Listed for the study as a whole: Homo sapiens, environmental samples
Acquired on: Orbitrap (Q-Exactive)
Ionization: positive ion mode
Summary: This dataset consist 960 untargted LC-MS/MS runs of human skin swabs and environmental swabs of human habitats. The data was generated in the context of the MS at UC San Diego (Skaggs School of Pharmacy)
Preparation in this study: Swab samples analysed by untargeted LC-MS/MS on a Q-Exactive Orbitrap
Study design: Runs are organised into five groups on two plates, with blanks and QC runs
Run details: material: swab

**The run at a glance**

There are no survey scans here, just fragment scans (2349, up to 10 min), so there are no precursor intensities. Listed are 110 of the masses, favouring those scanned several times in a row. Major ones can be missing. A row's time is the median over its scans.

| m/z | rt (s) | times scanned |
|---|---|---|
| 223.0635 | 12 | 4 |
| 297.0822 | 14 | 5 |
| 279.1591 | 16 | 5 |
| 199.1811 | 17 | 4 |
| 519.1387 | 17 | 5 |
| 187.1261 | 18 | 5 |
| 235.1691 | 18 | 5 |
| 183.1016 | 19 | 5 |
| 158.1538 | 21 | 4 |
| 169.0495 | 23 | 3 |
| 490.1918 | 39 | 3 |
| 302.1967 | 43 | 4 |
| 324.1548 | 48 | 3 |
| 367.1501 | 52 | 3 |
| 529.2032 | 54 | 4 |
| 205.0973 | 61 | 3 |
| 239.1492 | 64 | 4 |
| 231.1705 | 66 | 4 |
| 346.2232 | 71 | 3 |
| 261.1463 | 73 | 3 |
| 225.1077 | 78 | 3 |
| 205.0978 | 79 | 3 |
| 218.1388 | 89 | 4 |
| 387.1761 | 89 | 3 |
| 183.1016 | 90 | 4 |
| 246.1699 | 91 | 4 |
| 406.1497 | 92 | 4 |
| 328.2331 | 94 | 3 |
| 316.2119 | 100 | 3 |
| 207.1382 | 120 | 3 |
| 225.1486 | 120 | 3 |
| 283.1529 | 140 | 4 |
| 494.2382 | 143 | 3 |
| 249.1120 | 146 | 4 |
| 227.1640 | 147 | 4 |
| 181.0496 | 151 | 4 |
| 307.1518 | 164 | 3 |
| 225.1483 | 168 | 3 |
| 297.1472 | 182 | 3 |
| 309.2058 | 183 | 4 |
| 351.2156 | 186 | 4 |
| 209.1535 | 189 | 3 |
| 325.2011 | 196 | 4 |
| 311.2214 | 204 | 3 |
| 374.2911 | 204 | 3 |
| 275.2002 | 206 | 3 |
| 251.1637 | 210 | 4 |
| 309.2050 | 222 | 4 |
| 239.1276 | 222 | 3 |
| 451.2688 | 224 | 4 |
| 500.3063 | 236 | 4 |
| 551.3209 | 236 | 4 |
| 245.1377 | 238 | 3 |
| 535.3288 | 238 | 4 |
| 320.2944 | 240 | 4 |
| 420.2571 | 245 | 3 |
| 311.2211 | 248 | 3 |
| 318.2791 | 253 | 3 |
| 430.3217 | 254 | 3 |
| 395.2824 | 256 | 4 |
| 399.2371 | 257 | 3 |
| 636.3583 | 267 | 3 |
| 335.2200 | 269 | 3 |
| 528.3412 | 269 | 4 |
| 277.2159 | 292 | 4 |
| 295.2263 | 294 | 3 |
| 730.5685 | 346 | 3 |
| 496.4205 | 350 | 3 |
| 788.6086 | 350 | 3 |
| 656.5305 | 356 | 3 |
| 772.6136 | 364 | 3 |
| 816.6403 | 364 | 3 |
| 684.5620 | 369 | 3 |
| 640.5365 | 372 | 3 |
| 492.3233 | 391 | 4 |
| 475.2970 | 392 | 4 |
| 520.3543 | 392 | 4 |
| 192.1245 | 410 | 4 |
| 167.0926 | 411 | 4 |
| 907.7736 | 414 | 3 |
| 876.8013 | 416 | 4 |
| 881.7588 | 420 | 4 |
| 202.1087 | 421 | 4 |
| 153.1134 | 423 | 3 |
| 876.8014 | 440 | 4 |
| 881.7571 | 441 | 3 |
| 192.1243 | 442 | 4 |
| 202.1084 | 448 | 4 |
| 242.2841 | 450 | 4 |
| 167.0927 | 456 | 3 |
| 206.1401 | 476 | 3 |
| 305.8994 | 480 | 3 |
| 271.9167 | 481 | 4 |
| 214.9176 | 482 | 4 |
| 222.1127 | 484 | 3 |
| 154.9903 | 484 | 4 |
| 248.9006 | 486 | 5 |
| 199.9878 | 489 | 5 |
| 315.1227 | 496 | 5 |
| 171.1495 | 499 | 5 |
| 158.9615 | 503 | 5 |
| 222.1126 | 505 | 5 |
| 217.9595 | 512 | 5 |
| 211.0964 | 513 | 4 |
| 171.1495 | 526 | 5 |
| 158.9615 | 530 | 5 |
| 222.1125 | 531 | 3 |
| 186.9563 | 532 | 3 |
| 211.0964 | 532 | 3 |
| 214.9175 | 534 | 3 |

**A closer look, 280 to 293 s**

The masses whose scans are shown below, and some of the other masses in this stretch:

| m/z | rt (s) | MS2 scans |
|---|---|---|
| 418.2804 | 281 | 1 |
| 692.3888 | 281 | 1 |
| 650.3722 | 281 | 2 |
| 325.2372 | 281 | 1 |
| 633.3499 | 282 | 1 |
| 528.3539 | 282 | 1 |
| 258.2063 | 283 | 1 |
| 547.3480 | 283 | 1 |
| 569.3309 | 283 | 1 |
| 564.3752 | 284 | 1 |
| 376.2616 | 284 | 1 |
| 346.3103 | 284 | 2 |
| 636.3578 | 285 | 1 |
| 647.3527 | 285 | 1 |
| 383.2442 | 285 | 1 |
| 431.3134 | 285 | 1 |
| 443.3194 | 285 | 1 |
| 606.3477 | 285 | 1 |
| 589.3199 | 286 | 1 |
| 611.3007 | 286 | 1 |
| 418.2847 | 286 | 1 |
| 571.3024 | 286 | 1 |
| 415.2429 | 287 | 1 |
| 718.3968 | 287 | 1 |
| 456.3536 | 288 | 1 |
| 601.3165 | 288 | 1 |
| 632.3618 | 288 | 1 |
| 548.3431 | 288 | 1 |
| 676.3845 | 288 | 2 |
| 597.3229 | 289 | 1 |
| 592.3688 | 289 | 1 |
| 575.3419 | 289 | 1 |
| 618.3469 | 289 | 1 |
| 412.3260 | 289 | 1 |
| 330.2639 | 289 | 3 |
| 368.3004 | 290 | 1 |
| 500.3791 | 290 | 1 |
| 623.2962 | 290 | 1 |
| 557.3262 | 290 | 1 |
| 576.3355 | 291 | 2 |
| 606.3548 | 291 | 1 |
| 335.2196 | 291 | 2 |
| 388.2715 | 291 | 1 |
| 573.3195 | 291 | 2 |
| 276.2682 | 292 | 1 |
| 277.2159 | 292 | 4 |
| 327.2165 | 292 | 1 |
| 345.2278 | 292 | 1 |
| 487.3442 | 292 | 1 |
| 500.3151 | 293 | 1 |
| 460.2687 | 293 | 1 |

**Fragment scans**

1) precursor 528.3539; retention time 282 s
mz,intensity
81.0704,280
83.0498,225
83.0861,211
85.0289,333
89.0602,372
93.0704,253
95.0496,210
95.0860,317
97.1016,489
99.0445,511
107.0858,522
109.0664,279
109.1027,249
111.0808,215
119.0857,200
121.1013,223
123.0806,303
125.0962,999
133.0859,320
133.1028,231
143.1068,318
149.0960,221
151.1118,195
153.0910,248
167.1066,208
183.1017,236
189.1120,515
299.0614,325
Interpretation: Ion C28H50NO8+, likely [M+NH4]+ of C28H46O8; structure open. (p = 0.78).
Assigned peaks:
- 81.0704: C6H9+
- 83.0498: C5H7O+
- 83.0861: C6H11+
- 85.0289: C4H5O2+
- 93.0704: C7H9+
- 95.0496: C6H7O+
- 95.0860: C7H11+
- 97.1016: C7H13+
- 99.0445: C5H7O2+
- 107.0858: C8H11+
- 111.0808: C7H11O+
- 119.0857: C9H11+
- 121.1013: C9H13+
- 123.0806: C8H11O+
- 125.0962: C8H13O+
- 143.1068: C8H15O2+
- 149.0960: C10H13O+
- 151.1118: C10H15O+
- 153.0910: C9H13O2+
- 167.1066: C10H15O2+
- 183.1017: C10H15O3+
- 189.1120: C9H17O4+

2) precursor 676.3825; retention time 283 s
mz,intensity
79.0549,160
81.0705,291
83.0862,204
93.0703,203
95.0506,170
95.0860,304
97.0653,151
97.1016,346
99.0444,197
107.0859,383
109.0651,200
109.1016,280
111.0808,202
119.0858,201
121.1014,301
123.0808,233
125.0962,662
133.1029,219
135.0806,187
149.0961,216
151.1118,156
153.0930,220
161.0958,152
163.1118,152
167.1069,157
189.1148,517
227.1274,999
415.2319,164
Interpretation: Small ions: 163.1118 C11H15O+, 151.1118 C10H15O+, 135.0806 C9H11O+, 125.0962 C8H13O+, 123.0808 C8H11O+, 121.1014 C9H13+, 119.0858 C9H11+, 111.0808 C7H11O+, 109.1016 C8H13+, 109.0651 C7H9O+, 107.0859 C8H11+, 99.0444 C5H7O2+, 97.1016 C7H13+, 97.0653 C6H9O+, 95.0860 C7H11+, 93.0703 C7H9+, 83.0862 C6H11+, 81.0705 C6H9+, 79.0549 C6H7+.

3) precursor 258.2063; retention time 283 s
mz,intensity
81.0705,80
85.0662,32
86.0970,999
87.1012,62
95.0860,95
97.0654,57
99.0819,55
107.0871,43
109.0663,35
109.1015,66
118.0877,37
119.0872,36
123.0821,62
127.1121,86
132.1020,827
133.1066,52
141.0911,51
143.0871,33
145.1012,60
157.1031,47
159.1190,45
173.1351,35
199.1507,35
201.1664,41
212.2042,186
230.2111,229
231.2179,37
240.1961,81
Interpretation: Ion C14H28NO3+, likely [M+H]+ of C14H27NO3; structure open. (p = 0.93). Class: Carboxylic acids and derivatives.
Candidates for C14H27NO3 [M+H]+, with the chance of each:
- Leu-C8:0, CCCCCCCC(=O)NC(CC(C)C)C(=O)O: 14%
- 3-methyl-2-(octanoylamino)pentanoic acid, CCCCCCCC(=O)NC(C(=O)O)C(C)CC (in silico): 6%
- none of these: 80%
Assigned peaks:
- 81.0705: C6H9+ loss of C8H19NO3
- 86.0970: C5H12N+ loss of C9H16O3
- 95.0860: C7H11+ loss of C7H17NO3
- 97.0654: C6H9O+ loss of C8H19NO2
- 109.1015: C8H13+ loss of C6H15NO3
- 127.1121: C8H15O+ loss of C6H13NO2
- 132.1020: C6H14NO2+ loss of C8H14O
- 141.0911: C8H13O2+ loss of C6H15NO
- 145.1012: C11H13+
- 230.2111: C13H28NO2+ loss of CO
- 240.1961: C14H26NO2+ loss of H2O

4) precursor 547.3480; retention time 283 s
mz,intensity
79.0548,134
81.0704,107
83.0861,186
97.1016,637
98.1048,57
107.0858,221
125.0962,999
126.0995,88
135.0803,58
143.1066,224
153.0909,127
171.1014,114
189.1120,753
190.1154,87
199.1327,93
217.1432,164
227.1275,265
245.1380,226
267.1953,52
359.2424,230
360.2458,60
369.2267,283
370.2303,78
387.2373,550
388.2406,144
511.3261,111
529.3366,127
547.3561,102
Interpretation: Ion C28H51O10+, likely [M+H]+ of C28H50O10; structure open. (p = 0.85).
Assigned peaks:
- 79.0548: C6H7+
- 81.0704: C6H9+
- 83.0861: C6H11+
- 97.1016: C7H13+
- 107.0858: C8H11+
- 125.0962: C8H13O+
- 135.0803: C9H11O+
- 143.1066: C8H15O2+
- 153.0909: C9H13O2+
- 171.1014: C9H15O3+
- 189.1120: C9H17O4+
- 199.1327: C11H19O3+
- 217.1432: C11H21O4+
- 227.1275: C12H19O4+
- 245.1380: C12H21O5+
- 267.1953: C16H27O3+
- 359.2424: C19H35O6+ loss of C9H16O4
- 369.2267: C20H33O6+ loss of C8H18O4
- 387.2373: C20H35O7+ loss of C8H16O3
- 511.3261: C28H47O8+ loss of 2 H2O
- 529.3366: C28H49O9+ loss of H2O

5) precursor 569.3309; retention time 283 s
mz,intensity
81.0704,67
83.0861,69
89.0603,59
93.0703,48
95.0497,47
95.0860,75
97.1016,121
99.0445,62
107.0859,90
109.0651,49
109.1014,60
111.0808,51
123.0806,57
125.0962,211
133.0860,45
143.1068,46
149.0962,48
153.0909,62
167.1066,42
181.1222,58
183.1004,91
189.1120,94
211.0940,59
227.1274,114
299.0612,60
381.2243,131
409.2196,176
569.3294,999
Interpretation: Comes out with scan 4, and together they fit one molecule, C28H50O10, as [M+H]+ there and [M+Na]+ here. That would make the ion C28H50NaO10+.
Assigned peaks:
- 81.0704: C6H9+
- 83.0861: C6H11+
- 89.0603: C4H9O2+
- 93.0703: C7H9+
- 95.0497: C6H7O+
- 95.0860: C7H11+
- 97.1016: C7H13+
- 99.0445: C5H7O2+
- 107.0859: C8H11+
- 109.0651: C7H9O+
- 109.1014: C8H13+
- 111.0808: C7H11O+
- 123.0806: C8H11O+
- 125.0962: C8H13O+
- 133.0860: C6H13O3+
- 143.1068: C8H15O2+
- 149.0962: C10H13O+
- 153.0909: C9H13O2+
- 167.1066: C10H15O2+
- 181.1222: C11H17O2+
- 189.1120: C9H17O4+
- 211.0940: C9H16NaO4+
- 227.1274: C12H19O4+
- 381.2243: C19H34NaO6+ loss of C9H16O4
- 409.2196: C20H34NaO7+ loss of C8H16O3
- 569.3294: precursor

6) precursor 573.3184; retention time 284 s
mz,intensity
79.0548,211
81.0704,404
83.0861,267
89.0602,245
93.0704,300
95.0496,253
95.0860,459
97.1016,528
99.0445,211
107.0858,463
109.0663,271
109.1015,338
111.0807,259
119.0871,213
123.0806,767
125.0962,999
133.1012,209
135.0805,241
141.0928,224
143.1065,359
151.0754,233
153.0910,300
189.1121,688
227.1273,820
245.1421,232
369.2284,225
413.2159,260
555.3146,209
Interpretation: Tentative formulas, best first: C29H50O9P+, score 0.78; C31H45N2O8+, score 0.10. If C29H50O9P+: fragments: 369.2284 C20H33O6+, 227.1273 C12H19O4+, 189.1121 C9H17O4+, 153.0910 C9H13O2+, 151.0754 C9H11O2+, 143.1065 C8H15O2+, 135.0805 C9H11O+, 133.1012 C10H13+, 125.0962 C8H13O+, 123.0806 C8H11O+, 111.0807 C7H11O+, 109.1015 C8H13+, 107.0858 C8H11+, 99.0445 C5H7O2+, 97.1016 C7H13+, 95.0860 C7H11+, 95.0496 C6H7O+, 93.0704 C7H9+, 89.0602 C4H9O2+, 83.0861 C6H11+, 81.0704 C6H9+, 79.0548 C6H7+.

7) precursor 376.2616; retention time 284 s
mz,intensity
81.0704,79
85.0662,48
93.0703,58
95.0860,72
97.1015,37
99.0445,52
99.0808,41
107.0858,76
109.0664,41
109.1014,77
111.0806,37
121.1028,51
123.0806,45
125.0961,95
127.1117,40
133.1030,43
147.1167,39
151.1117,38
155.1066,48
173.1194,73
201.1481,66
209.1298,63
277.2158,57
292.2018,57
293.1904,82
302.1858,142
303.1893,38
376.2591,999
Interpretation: Tentatively CC(C)(C)C(=O)Nc1cc(NC(=O)C(C)(C)C)cc(NC(=O)C(C)(C)C)c1 (C21H33N3O3, [M+H]+). This scan alone may not settle the call. (p = 0.59).
Candidates for C21H33N3O3 [M+H]+, with the chance of each:
- CC(C)(C)C(=O)Nc1cc(NC(=O)C(C)(C)C)cc(NC(=O)C(C)(C)C)c1: 59%
- N-[3,5-bis(2-methylbutanoylamino)phenyl]-2-methylbutanamide, CCC(C)C(=O)Nc1cc(NC(=O)C(C)CC)cc(NC(=O)C(C)CC)c1: 4%
- none of these: 37%
Assigned peaks:
- 81.0704: C6H9+
- 93.0703: C7H9+
- 95.0860: C7H11+
- 97.1015: C7H13+
- 99.0445: C5H7O2+
- 99.0808: C6H11O+
- 107.0858: C8H11+
- 109.1014: C8H13+
- 111.0806: C7H11O+
- 123.0806: C8H11O+
- 125.0961: C8H13O+
- 127.1117: C8H15O+
- 147.1167: C11H15+
- 151.1117: C10H15O+
- 155.1066: C9H15O2+
- 173.1194: C12H15N+•
- 201.1481: C11H21O3+ loss of C10H13N3
- 277.2158: C18H29O2+ loss of C3H5N3O
- 292.2018: C16H26N3O2+ loss of C5H8O
- 302.1858: C17H24N3O2+ loss of C4H10O
- 376.2591: precursor

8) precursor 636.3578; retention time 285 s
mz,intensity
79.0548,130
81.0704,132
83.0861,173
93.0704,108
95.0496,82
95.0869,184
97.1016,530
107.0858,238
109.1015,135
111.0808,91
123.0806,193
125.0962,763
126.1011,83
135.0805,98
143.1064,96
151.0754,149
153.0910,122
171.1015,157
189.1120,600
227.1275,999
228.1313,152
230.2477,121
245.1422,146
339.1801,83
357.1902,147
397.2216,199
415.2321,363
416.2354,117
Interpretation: Tentative composition C30H54NO13+.
Assigned peaks:
- 79.0548: C6H7+
- 81.0704: C6H9+
- 83.0861: C6H11+
- 93.0704: C7H9+
- 95.0496: C6H7O+
- 97.1016: C7H13+
- 107.0858: C8H11+
- 109.1015: C8H13+
- 111.0808: C7H11O+
- 123.0806: C8H11O+
- 125.0962: C8H13O+
- 135.0805: C9H11O+
- 143.1064: C8H15O2+
- 151.0754: C9H11O2+
- 153.0910: C9H13O2+
- 171.1015: C9H15O3+
- 189.1120: C9H17O4+
- 227.1275: C12H19O4+
- 230.2477: C14H32NO+
- 245.1422: C15H19NO2+•
- 339.1801: C18H27O6+
- 357.1902: C18H29O7+
- 397.2216: C21H33O7+
- 415.2321: C21H35O8+

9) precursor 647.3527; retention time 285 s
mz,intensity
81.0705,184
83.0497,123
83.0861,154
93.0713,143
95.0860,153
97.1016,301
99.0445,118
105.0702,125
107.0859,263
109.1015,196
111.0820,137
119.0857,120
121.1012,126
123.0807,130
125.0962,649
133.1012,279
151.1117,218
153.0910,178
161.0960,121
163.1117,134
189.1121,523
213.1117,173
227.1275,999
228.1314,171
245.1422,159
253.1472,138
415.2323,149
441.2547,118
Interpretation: Small ions: 133.1012 C10H13+, 125.0962 C8H13O+, 123.0807 C8H11O+, 121.1012 C9H13+, 119.0857 C9H11+, 109.1015 C8H13+, 107.0859 C8H11+, 105.0702 C8H9+, 99.0445 C5H7O2+, 97.1016 C7H13+, 95.0860 C7H11+, 83.0861 C6H11+, 83.0497 C5H7O+, 81.0705 C6H9+.

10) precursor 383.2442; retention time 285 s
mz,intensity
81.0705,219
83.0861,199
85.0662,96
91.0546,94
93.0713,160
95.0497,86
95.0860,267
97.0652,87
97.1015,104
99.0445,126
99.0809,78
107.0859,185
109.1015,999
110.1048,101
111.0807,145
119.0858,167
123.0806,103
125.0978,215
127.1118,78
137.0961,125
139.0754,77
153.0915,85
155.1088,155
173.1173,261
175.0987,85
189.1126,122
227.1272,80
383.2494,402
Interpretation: Tentative composition C21H35O6+. (p = 0.73).
Assigned peaks:
- 81.0705: C6H9+
- 83.0861: C6H11+
- 91.0546: C7H7+
- 95.0497: C6H7O+
- 95.0860: C7H11+
- 97.0652: C6H9O+
- 97.1015: C7H13+
- 99.0445: C5H7O2+
- 99.0809: C6H11O+
- 107.0859: C8H11+
- 109.1015: C8H13+
- 111.0807: C7H11O+
- 119.0858: C9H11+
- 123.0806: C8H11O+
- 127.1118: C8H15O+
- 137.0961: C9H13O+
- 139.0754: C8H11O2+
- 153.0915: C9H13O2+
- 173.1173: C9H17O3+
- 189.1126: C9H17O4+ loss of C12H18O2
- 227.1272: C12H19O4+ loss of C9H16O2

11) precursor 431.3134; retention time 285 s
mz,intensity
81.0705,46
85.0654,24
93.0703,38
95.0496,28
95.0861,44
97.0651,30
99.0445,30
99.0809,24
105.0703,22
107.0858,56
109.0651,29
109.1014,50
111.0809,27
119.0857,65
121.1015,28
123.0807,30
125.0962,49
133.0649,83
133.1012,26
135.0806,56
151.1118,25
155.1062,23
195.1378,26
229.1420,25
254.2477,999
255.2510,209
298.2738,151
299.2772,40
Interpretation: Small ions: 135.0806 C9H11O+, 119.0857 C9H11+, 107.0858 C8H11+.

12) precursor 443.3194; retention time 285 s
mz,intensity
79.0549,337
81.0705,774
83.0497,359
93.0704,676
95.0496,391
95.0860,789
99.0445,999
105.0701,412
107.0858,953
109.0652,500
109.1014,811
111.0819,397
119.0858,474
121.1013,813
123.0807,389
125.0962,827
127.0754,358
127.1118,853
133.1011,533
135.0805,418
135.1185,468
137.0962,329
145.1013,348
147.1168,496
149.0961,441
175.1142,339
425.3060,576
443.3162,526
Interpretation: Tentative formulas, best first: C25H47O4S+, score 0.45. Small ions: 147.1168 C11H15+, 145.1013 C11H13+, 137.0962 C9H13O+, 135.0805 C9H11O+, 133.1011 C10H13+, 127.1118 C8H15O+, 127.0754 C7H11O2+, 125.0962 C8H13O+, 123.0807 C8H11O+, 121.1013 C9H13+, 119.0858 C9H11+, 109.1014 C8H13+, 109.0652 C7H9O+, 107.0858 C8H11+, 105.0701 C8H9+, 99.0445 C5H7O2+, 95.0860 C7H11+, 95.0496 C6H7O+, 93.0704 C7H9+, 83.0497 C5H7O+, 81.0705 C6H9+, 79.0549 C6H7+.

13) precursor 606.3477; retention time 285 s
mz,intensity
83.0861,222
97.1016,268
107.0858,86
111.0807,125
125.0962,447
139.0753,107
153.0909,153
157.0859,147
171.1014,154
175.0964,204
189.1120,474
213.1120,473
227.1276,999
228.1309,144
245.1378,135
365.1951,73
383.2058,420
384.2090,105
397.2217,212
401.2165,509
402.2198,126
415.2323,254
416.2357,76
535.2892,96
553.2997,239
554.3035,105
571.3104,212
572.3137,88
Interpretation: Tentative composition C29H52NO12+.
Assigned peaks:
- 83.0861: C6H11+
- 97.1016: C7H13+
- 107.0858: C8H11+
- 111.0807: C7H11O+
- 125.0962: C8H13O+
- 139.0753: C8H11O2+
- 153.0909: C9H13O2+
- 157.0859: C8H13O3+
- 171.1014: C9H15O3+
- 175.0964: C8H15O4+
- 189.1120: C9H17O4+
- 213.1120: C11H17O4+
- 227.1276: C12H19O4+
- 245.1378: C12H21O5+
- 383.2058: C20H31O7+
- 397.2217: C21H33O7+
- 401.2165: C20H33O8+
- 415.2323: C21H35O8+ loss of C8H17NO4
- 535.2892: C29H43O9+
- 553.2997: C29H45O10+ loss of 2 H2O + NH3
- 571.3104: C29H47O11+ loss of H2O + NH3

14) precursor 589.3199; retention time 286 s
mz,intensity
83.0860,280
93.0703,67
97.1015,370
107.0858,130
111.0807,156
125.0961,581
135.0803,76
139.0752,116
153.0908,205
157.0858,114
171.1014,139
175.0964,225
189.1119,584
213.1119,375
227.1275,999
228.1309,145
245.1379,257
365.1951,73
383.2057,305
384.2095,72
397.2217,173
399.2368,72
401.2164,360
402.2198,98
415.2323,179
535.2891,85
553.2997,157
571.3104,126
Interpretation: Tentative composition C29H49O12+.
Assigned peaks:
- 83.0860: C6H11+
- 93.0703: C7H9+
- 97.1015: C7H13+
- 107.0858: C8H11+
- 111.0807: C7H11O+
- 125.0961: C8H13O+
- 135.0803: C9H11O+
- 139.0752: C8H11O2+
- 153.0908: C9H13O2+
- 157.0858: C8H13O3+
- 171.1014: C9H15O3+
- 175.0964: C8H15O4+
- 189.1119: C9H17O4+
- 213.1119: C11H17O4+
- 227.1275: C12H19O4+
- 245.1379: C12H21O5+
- 365.1951: C20H29O6+
- 383.2057: C20H31O7+
- 397.2217: C21H33O7+ loss of C8H16O5
- 399.2368: C21H35O7+ loss of C8H14O5
- 401.2164: C20H33O8+ loss of C9H16O4
- 415.2323: C21H35O8+ loss of C8H14O4
- 535.2891: C29H43O9+ loss of 3 H2O
- 553.2997: C29H45O10+ loss of 2 H2O
- 571.3104: C29H47O11+ loss of H2O

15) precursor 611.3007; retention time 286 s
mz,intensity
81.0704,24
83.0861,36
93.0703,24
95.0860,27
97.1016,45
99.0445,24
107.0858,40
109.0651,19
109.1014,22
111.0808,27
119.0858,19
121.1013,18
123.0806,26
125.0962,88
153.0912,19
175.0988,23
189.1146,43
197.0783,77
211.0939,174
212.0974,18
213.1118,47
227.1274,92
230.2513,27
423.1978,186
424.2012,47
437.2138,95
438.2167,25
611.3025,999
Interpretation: Tentative composition C29H48NaO12+.
Assigned peaks:
- 81.0704: C6H9+
- 83.0861: C6H11+
- 93.0703: C7H9+
- 95.0860: C7H11+
- 97.1016: C7H13+
- 99.0445: C5H7O2+
- 107.0858: C8H11+
- 109.0651: C7H9O+
- 109.1014: C8H13+
- 111.0808: C7H11O+
- 119.0858: C9H11+
- 121.1013: C9H13+
- 123.0806: C8H11O+
- 125.0962: C8H13O+
- 153.0912: C9H13O2+
- 197.0783: C8H14NaO4+
- 211.0939: C9H16NaO4+
- 213.1118: C11H17O4+
- 227.1274: C12H19O4+
- 423.1978: C20H32NaO8+ loss of C9H16O4
- 437.2138: C21H34NaO8+ loss of C8H14O4
- 611.3025: precursor

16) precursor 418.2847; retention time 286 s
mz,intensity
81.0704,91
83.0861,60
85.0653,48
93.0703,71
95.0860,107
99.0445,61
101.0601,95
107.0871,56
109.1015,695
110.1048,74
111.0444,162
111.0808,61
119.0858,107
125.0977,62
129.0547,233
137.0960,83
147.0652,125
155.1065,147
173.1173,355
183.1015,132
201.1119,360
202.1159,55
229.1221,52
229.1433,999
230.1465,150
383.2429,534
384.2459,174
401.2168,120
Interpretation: Small ions: 129.0547 C6H9O3+, 119.0858 C9H11+, 111.0808 C7H11O+, 111.0444 C6H7O2+, 109.1015 C8H13+, 101.0601 C5H9O2+, 99.0445 C5H7O2+, 95.0860 C7H11+, 93.0703 C7H9+, 83.0861 C6H11+, 81.0704 C6H9+.

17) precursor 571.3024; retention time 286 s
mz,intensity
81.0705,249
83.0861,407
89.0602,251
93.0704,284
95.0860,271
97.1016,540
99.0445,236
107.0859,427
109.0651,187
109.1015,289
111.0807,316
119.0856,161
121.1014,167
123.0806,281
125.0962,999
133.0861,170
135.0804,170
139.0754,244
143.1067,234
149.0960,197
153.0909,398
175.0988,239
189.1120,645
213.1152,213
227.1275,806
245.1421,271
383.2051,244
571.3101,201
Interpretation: Tentative formulas, best first: C31H43N2O8+, score 0.10. Small ions: 143.1067 C8H15O2+, 133.0861 C6H13O3+, 125.0962 C8H13O+, 123.0806 C8H11O+, 121.1014 C9H13+, 119.0856 C9H11+, 111.0807 C7H11O+, 109.1015 C8H13+, 109.0651 C7H9O+, 107.0859 C8H11+, 99.0445 C5H7O2+, 97.1016 C7H13+, 95.0860 C7H11+, 93.0704 C7H9+, 89.0602 C4H9O2+, 83.0861 C6H11+, 81.0705 C6H9+.

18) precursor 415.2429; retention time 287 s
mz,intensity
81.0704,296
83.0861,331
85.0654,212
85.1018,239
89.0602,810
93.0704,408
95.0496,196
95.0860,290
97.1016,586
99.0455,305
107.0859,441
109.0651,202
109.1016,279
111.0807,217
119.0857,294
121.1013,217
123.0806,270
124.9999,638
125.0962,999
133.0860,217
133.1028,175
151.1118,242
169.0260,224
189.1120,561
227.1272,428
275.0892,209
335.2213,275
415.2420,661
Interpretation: Small ions: 151.1118 C10H15O+, 133.0860 C6H13O3+, 125.0962 C8H13O+, 123.0806 C8H11O+, 121.1013 C9H13+, 119.0857 C9H11+, 111.0807 C7H11O+, 109.1016 C8H13+, 109.0651 C7H9O+, 107.0859 C8H11+, 97.1016 C7H13+, 95.0860 C7H11+, 95.0496 C6H7O+, 93.0704 C7H9+, 89.0602 C4H9O2+, 85.1018 C6H13+, 85.0654 C5H9O+, 83.0861 C6H11+, 81.0704 C6H9+.

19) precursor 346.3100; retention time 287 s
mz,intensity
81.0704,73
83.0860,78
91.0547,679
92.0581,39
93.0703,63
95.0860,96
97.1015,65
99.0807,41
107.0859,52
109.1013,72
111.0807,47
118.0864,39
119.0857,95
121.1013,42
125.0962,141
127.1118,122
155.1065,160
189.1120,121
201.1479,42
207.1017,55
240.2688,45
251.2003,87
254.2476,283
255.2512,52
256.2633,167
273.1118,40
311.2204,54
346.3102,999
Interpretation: Ion C23H40NO+, likely [M]+ of C23H40NO; structure open. (p = 0.76).
Candidates for C23H40NO [M]+, with the chance of each:
- CC(=O)CCCCCCCCCCCC[N+](C)(C)Cc1ccccc1: 47%
- none of these: 53%
Assigned peaks:
- 81.0704: C6H9+
- 83.0860: C6H11+
- 91.0547: C7H7+
- 93.0703: C7H9+
- 95.0860: C7H11+
- 97.1015: C7H13+
- 99.0807: C6H11O+
- 107.0859: C8H11+
- 109.1013: C8H13+
- 111.0807: C7H11O+
- 119.0857: C9H11+
- 121.1013: C9H13+
- 125.0962: C8H13O+
- 127.1118: C8H15O+
- 240.2688: C16H34N+ loss of C7H6O
- 254.2476: C16H32NO+ loss of C7H8
- 256.2633: C16H34NO+ loss of C7H6
- 346.3102: precursor

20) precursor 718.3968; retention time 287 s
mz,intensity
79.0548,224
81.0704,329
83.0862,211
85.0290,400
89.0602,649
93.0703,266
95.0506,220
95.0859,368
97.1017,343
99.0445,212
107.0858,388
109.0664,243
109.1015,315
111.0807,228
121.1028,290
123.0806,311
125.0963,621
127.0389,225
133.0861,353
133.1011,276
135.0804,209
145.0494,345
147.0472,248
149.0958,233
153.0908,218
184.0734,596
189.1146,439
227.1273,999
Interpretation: Small ions: 133.1011 C10H13+, 133.0861 C6H13O3+, 125.0963 C8H13O+, 123.0806 C8H11O+, 111.0807 C7H11O+, 109.1015 C8H13+, 107.0858 C8H11+, 99.0445 C5H7O2+, 97.1017 C7H13+, 95.0859 C7H11+, 93.0703 C7H9+, 89.0602 C4H9O2+, 85.0290 C4H5O2+, 83.0862 C6H11+, 81.0704 C6H9+, 79.0548 C6H7+.

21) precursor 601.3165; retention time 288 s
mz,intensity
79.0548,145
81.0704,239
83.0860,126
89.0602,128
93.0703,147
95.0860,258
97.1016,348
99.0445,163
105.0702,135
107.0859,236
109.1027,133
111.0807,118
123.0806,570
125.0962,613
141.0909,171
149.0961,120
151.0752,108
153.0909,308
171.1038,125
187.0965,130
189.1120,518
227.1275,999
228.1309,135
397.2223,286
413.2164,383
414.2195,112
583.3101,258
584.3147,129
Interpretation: Small ions: 125.0962 C8H13O+, 123.0806 C8H11O+, 111.0807 C7H11O+, 107.0859 C8H11+, 105.0702 C8H9+, 99.0445 C5H7O2+, 97.1016 C7H13+, 95.0860 C7H11+, 93.0703 C7H9+, 89.0602 C4H9O2+, 83.0860 C6H11+, 81.0704 C6H9+, 79.0548 C6H7+.

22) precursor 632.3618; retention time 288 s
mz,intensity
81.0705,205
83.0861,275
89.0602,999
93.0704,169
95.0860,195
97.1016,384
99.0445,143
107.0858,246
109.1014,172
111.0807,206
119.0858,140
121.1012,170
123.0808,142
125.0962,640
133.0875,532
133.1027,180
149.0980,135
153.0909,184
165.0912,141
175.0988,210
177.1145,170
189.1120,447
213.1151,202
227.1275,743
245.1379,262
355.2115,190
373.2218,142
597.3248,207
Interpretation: Tentative composition C29H55NNaO12+. Another ion of the same compound would help confirm this. (p = 0.79).
Assigned peaks:
- 81.0705: C6H9+
- 83.0861: C6H11+
- 89.0602: C4H9O2+
- 93.0704: C7H9+
- 95.0860: C7H11+
- 97.1016: C7H13+
- 99.0445: C5H7O2+
- 107.0858: C8H11+
- 109.1014: C8H13+
- 111.0807: C7H11O+
- 119.0858: C9H11+
- 121.1012: C9H13+
- 123.0808: C8H11O+
- 125.0962: C8H13O+
- 153.0909: C9H13O2+
- 165.0912: C10H13O2+
- 175.0988: C11H13NO+•
- 177.1145: C11H15NO+•
- 189.1120: C9H17O4+
- 213.1151: C14H15NO+•
- 227.1275: C12H19O4+
- 245.1379: C12H21O5+
- 355.2115: C19H31O6+

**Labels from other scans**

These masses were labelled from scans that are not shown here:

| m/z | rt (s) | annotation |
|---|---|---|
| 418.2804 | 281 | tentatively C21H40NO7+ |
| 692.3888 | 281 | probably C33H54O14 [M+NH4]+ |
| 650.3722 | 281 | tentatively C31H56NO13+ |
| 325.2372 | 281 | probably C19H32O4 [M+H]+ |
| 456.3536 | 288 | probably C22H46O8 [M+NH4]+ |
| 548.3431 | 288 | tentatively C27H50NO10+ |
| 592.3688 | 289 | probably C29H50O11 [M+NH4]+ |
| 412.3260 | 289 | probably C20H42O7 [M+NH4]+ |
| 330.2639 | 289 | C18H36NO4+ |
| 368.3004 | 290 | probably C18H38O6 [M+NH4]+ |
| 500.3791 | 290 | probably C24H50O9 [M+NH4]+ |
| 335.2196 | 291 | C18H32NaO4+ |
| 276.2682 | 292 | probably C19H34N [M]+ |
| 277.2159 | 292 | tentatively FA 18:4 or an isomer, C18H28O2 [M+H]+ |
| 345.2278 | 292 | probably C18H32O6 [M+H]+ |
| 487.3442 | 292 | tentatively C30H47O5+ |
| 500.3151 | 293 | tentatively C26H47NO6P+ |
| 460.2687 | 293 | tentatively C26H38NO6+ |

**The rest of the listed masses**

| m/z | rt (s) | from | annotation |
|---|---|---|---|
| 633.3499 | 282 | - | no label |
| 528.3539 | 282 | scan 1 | probably C28H46O8 [M+NH4]+ |
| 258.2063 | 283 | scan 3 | probably C14H27NO3 [M+H]+ |
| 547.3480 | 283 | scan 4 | probably C28H50O10 [M+H]+ |
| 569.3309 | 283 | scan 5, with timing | probably [M+Na]+ of the molecule that gives 547.3480 (C28H50O10) |
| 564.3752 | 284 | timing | probably [M+NH4]+ of the molecule that gives 547.3480 (C28H50O10) |
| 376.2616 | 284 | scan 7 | tentatively CC(C)(C)C(=O)Nc1cc(NC(=O)C(C)(C)C)cc(NC(=O)C(C)(C)C)c1, C21H33N3O3 [M+H]+, usually a lab contaminant |
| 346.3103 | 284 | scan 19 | probably C23H40NO [M]+ |
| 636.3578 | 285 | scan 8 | tentatively C30H54NO13+ |
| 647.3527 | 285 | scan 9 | no label |
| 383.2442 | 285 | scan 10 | tentatively C21H35O6+ |
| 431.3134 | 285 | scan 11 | no label |
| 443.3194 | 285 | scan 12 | no label |
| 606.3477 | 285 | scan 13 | tentatively C29H52NO12+ |
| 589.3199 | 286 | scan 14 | tentatively C29H49O12+ |
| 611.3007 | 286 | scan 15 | tentatively C29H48NaO12+ |
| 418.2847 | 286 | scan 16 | no label |
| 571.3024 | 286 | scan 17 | no label |
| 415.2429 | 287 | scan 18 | no label |
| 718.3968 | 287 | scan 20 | no label |
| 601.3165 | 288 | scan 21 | no label |
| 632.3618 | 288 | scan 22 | tentatively C29H55NNaO12+ |
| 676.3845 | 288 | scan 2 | no label |
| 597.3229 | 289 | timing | probably [M+Na]+ of the molecule that gives 592.3688 (C29H50O11) |
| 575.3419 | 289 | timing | probably [M+H]+ of the molecule that gives 592.3688 (C29H50O11) |
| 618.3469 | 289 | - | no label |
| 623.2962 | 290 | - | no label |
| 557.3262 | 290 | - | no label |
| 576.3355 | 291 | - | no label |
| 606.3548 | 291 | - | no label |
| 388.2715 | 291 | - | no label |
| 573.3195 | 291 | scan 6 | no label |
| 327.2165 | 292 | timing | probably [M+H-H2O]+ of the molecule that gives 345.2278 (C18H32O6) |

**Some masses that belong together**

- At 283 s, 3 masses probably come from one molecule, C28H50O10: 547.3480 [M+H]+, 569.3309 [M+Na]+ and 564.3752 [M+NH4]+.
- At 289 s, 3 masses probably come from one molecule, C29H50O11: 592.3688 [M+NH4]+, 575.3419 [M+H]+ and 597.3229 [M+Na]+.
- At 292 s, 2 masses probably come from one molecule, C18H32O6: 345.2278 [M+H]+ and 327.2165 [M+H-H2O]+.